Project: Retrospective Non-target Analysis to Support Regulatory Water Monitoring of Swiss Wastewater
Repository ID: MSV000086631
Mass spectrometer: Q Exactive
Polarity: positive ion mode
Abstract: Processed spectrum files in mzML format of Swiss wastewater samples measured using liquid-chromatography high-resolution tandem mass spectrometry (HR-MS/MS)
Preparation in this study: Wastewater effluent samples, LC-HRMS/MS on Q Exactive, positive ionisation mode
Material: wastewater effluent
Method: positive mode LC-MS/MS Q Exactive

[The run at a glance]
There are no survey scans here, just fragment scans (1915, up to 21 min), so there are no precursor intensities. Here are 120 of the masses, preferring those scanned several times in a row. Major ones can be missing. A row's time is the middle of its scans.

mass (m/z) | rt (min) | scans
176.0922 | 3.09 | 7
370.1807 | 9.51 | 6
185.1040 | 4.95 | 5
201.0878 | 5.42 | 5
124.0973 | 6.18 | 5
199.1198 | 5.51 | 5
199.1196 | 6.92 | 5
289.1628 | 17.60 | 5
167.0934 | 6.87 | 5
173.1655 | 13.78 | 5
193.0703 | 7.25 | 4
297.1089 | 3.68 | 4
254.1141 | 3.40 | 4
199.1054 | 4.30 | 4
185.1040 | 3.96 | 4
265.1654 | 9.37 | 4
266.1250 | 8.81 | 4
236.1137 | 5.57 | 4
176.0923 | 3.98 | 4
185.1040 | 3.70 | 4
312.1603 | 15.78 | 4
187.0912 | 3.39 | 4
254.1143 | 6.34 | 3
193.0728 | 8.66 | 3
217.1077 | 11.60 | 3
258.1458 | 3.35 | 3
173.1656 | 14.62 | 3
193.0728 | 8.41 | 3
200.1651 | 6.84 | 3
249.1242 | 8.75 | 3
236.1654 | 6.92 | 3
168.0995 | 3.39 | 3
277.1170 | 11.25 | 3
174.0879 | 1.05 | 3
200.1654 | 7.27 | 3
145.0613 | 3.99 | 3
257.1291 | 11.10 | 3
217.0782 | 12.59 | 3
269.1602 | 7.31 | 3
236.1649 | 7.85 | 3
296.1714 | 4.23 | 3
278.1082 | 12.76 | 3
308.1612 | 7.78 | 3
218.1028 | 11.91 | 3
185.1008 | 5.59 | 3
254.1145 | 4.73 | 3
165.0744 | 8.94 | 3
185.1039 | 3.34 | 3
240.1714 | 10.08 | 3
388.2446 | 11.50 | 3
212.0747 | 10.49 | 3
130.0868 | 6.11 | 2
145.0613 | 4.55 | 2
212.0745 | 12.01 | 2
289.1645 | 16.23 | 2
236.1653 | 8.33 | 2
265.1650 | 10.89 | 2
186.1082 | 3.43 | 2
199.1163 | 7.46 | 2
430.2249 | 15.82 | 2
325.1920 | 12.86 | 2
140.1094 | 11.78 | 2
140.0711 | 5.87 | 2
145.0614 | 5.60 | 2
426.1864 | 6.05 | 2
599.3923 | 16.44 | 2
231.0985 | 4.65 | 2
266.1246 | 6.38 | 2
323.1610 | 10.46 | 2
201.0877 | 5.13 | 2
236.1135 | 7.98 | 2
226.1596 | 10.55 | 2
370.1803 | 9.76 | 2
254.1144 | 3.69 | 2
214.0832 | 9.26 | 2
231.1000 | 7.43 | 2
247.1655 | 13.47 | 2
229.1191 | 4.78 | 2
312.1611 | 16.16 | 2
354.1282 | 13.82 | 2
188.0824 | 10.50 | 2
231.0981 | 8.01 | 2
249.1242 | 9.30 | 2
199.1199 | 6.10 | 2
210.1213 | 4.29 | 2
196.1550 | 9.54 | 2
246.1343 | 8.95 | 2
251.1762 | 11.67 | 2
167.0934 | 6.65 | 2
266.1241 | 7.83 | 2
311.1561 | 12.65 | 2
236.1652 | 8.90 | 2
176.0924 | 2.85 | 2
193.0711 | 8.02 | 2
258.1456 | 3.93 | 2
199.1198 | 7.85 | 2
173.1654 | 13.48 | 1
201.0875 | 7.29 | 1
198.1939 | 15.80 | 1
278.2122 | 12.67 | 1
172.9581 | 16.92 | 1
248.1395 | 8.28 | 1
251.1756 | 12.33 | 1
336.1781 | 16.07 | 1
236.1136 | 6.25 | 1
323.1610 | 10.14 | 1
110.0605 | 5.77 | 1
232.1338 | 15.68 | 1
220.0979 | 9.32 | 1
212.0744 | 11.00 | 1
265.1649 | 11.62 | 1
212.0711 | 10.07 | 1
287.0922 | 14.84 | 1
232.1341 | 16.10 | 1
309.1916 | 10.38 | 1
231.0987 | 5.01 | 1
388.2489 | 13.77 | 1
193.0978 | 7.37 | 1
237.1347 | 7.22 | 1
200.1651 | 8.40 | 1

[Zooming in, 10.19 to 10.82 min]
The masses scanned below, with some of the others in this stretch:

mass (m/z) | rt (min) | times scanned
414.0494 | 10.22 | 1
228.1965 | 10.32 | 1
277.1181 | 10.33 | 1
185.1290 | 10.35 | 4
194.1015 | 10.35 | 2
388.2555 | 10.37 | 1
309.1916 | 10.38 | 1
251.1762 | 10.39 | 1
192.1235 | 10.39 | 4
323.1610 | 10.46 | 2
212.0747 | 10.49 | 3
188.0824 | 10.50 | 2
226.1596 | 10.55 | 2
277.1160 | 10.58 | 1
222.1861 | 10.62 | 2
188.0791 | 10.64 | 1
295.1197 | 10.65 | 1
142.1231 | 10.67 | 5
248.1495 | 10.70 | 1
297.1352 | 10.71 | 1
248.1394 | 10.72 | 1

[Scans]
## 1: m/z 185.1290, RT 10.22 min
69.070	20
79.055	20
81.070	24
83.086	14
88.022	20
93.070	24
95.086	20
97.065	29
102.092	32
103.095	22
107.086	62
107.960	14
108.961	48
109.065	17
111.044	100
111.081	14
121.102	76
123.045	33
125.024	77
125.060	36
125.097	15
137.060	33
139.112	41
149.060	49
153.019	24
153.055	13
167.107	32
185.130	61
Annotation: Ion formula probably C9H17N2O2+. This spectrum alone may not be enough to confirm it.

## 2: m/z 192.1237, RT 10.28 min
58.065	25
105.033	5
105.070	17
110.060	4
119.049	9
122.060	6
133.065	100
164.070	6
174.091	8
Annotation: Ion formula probably C8H18NO4+. This spectrum alone may not be enough to confirm it.

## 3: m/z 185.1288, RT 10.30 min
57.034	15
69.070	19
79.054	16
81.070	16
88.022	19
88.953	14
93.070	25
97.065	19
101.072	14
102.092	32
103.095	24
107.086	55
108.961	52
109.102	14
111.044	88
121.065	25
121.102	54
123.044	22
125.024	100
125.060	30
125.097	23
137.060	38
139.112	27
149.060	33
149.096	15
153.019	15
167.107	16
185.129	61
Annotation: Ion formula probably C9H17N2O2+. This spectrum alone may not be enough to confirm it.
Annotated peaks:
  185.129 precursor
  125.097 C8H13O+ loss of CH4N2O
  125.060 C7H9O2+ loss of C2H8N2
  121.065 C8H9O+
  111.044 C6H7O2+ loss of C3H10N2
  109.102 C8H13+ loss of CH4N2O2
  107.086 C8H11+ loss of CH6N2O2
  102.092 C5H12NO+ loss of C4H5NO
  101.072 C4H9N2O+ loss of C5H8O
  97.065 C6H9O+ loss of C3H8N2O
  93.070 C7H9+ loss of C2H8N2O2
  81.070 C6H9+
  79.054 C6H7+
  69.070 C5H9+
  57.034 C3H5O+

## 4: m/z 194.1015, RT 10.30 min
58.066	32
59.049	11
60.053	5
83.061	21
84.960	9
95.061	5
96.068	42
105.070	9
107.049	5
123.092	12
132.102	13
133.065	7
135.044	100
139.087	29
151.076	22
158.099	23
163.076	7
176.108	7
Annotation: By mass alone: 132.102 C6H14NO2+, 105.070 C8H9+, 83.061 C4H7N2+, 59.049 C3H7O+, 58.066 C3H8N+.

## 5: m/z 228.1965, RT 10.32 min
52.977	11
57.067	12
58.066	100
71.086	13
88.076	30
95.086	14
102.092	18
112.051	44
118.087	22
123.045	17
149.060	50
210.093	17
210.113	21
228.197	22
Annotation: Composition C13H26NO2+; not identified further.
Annotated peaks:
  228.197 precursor
  118.087 C5H12NO2+
  102.092 C5H12NO+
  95.086 C7H11+
  88.076 C4H10NO+
  71.086 C5H11+
  58.066 C3H8N+

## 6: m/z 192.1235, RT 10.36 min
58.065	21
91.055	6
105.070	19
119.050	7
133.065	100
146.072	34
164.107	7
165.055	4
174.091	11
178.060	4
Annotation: Ion formula probably C8H18NO4+. This spectrum alone may not be enough to confirm it.

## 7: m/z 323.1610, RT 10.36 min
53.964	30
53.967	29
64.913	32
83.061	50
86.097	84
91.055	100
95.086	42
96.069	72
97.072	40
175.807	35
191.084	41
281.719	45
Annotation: Ion formula probably C16H23N2O5+.
Structure candidates for C16H22N2O5 [M+H]+, most likely first:
  0.06 CCC(C)C(NC(=O)OCc1ccccc1)C(=O)NCC(=O)O
  0.05 CC(C)CC(NC(=O)OCc1ccccc1)C(=O)NCC(=O)O
  0.05 2-acetamido-6-(phenylmethoxycarbonylamino)hexanoic acid, CC(=O)NC(CCCCNC(=O)OCc1ccccc1)C(=O)O
  0.84 none of these
Annotated peaks:
  95.086 C7H11+
  91.055 C7H7+
  86.097 C5H12N+
  83.061 C4H7N2+

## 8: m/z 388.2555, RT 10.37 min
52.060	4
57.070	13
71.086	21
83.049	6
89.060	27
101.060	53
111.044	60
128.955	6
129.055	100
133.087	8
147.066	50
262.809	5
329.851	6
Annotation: Probably not a sample metabolite as such: magnesium adduct ion, MgC18H38NO6+.

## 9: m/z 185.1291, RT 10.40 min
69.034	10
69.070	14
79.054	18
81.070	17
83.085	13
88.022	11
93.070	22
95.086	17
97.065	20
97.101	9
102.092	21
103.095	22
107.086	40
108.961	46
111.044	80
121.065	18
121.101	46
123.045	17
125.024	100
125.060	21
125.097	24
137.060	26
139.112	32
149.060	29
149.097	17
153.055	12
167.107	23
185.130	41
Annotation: Ion formula probably C9H17N2O2+. This spectrum alone may not be enough to confirm it.

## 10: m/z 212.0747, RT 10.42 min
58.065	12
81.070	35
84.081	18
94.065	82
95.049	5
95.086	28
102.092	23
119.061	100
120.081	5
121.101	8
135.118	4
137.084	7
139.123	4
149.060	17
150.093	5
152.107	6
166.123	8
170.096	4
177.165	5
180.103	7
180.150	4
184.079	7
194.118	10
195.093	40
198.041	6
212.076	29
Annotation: By mass alone: 152.107 C9H14NO+, 121.101 C9H13+, 120.081 C8H10N+, 95.086 C7H11+, 95.049 C6H7O+, 94.065 C6H8N+, 84.081 C5H10N+, 81.070 C6H9+, 58.065 C3H8N+.

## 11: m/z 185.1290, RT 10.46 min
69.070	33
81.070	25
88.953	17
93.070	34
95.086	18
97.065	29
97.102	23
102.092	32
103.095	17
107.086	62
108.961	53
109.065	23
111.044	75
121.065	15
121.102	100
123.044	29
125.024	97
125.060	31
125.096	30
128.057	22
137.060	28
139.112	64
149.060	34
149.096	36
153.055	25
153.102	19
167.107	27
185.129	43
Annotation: Ion formula probably C9H17N2O2+. This spectrum alone may not be enough to confirm it.

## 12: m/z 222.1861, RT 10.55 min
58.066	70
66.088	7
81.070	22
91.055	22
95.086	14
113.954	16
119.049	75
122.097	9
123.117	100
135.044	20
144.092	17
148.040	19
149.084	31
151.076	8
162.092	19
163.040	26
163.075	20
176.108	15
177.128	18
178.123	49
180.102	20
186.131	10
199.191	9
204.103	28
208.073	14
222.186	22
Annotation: Composition C14H24NO+; not identified further.
Annotated peaks:
  222.186 precursor
  178.123 C11H16NO+ loss of C3H8
  177.128 C12H17O+ loss of C2H7N
  123.117 C9H15+ loss of C5H9NO
  122.097 C8H12N+
  119.049 C8H7O+
  95.086 C7H11+
  91.055 C7H7+
  81.070 C6H9+
  58.066 C3H8N+

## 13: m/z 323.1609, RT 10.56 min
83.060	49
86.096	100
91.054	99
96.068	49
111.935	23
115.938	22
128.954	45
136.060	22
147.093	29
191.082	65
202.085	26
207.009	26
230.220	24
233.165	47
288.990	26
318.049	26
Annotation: Ion C16H23N2O5+, likely [M+H]+ of C16H22N2O5; structure open.
Annotated peaks:
  233.165 C14H21N2O+ loss of C2H2O4
  191.082 C10H11N2O2+
  136.060 C4H10NO4+
  91.054 C7H7+
  86.096 C5H12N+
  83.060 C4H7N2+

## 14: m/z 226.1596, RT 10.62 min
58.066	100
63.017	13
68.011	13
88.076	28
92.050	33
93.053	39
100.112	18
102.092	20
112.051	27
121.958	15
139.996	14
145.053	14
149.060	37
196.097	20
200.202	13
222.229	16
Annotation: By mass alone: 92.050 C6H6N+.

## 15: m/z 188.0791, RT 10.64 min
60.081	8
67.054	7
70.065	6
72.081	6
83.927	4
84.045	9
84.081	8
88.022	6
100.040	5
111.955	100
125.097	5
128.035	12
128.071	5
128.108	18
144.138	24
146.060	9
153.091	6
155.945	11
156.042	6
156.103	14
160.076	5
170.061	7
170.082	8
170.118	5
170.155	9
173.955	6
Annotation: By mass alone: 128.071 C6H10NO2+, 84.081 C5H10N+, 84.045 C4H6NO+, 72.081 C4H10N+, 70.065 C4H8N+, 67.054 C5H7+.

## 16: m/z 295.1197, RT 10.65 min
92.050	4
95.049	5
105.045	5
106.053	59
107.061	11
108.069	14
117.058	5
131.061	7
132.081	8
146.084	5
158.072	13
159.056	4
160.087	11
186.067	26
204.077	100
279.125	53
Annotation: Ion formula probably C16H15N4O2+.
Annotated peaks:
  204.077 C10H10N3O2+ loss of C6H5N
  186.067 C10H8N3O+
  160.087 C9H10N3+
  159.056 C9H7N2O+
  158.072 C9H8N3+
  132.081 C9H10N+
  131.061 C8H7N2+
  108.069 C6H8N2+•
  107.061 C6H7N2+
  106.053 C6H6N2+•
  105.045 C6H5N2+
  95.049 C6H7O+
  92.050 C6H6N+

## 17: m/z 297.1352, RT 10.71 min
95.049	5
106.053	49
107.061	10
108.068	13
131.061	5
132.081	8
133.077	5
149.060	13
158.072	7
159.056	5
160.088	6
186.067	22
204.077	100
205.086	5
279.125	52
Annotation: Level 4: C16H16N4O2 | [M+H]+.
Annotated peaks:
  279.125 C16H15N4O+ loss of H2O
  204.077 C10H10N3O2+ loss of C6H7N
  186.067 C10H8N3O+
  160.088 C9H10N3+
  159.056 C9H7N2O+
  158.072 C9H8N3+
  149.060 C9H9O2+
  133.077 C8H9N2+
  132.081 C9H10N+
  131.061 C8H7N2+
  108.068 C6H8N2+•
  107.061 C6H7N2+
  106.053 C6H6N2+•
  95.049 C6H7O+

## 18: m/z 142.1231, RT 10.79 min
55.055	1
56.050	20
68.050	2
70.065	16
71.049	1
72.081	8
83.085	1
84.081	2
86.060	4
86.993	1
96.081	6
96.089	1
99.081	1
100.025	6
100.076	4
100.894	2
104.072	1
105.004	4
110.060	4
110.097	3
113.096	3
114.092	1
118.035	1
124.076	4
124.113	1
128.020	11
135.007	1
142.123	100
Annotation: Composition C8H16NO+; not identified further.
Annotated peaks:
  142.123 precursor
  124.113 C8H14N+ loss of H2O
  114.092 C6H12NO+ loss of C2H4
  113.096 C7H13O+ loss of CH3N
  110.097 C7H12N+ loss of CH4O
  100.076 C5H10NO+ loss of C3H6
  99.081 C6H11O+ loss of C2H5N
  96.081 C6H10N+ loss of C2H6O
  86.060 C4H8NO+ loss of C4H8
  84.081 C5H10N+ loss of C3H6O
  83.085 C6H11+ loss of C2H5NO
  72.081 C4H10N+ loss of C4H6O
  71.049 C4H7O+ loss of C4H9N
  70.065 C4H8N+ loss of C4H8O
  68.050 C4H6N+ loss of C4H10O
  56.050 C3H6N+ loss of C5H10O
  55.055 C4H7+ loss of C4H9NO

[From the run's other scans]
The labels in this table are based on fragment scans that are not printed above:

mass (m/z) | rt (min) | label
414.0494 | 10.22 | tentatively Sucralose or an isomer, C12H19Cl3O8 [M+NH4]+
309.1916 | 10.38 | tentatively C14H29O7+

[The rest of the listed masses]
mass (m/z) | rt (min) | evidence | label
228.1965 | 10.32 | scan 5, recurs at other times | C13H26NO2+ (perhaps background, or a peak's tail)
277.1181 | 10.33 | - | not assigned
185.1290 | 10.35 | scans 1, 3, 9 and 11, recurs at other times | tentatively C9H17N2O2+ (perhaps background, or a peak's tail)
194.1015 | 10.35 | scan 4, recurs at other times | not assigned (perhaps background, or a peak's tail)
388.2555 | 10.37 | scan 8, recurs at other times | probably a magnesium adduct ion (perhaps background, or a peak's tail)
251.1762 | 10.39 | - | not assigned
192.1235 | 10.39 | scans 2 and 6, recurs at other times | tentatively C8H18NO4+ (perhaps background, or a peak's tail)
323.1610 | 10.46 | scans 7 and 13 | probably C16H22N2O5 [M+H]+
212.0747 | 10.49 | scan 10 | not assigned
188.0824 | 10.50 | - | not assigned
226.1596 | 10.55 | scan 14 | not assigned
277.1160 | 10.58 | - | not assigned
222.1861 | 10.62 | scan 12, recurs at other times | C14H24NO+ (perhaps background, or a peak's tail)
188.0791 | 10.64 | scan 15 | not assigned
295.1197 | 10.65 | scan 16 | tentatively C16H15N4O2+
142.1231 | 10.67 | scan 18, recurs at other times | C8H16NO+ (perhaps background, or a peak's tail)
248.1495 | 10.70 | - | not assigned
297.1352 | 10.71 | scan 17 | probably C16H16N4O2 [M+H]+
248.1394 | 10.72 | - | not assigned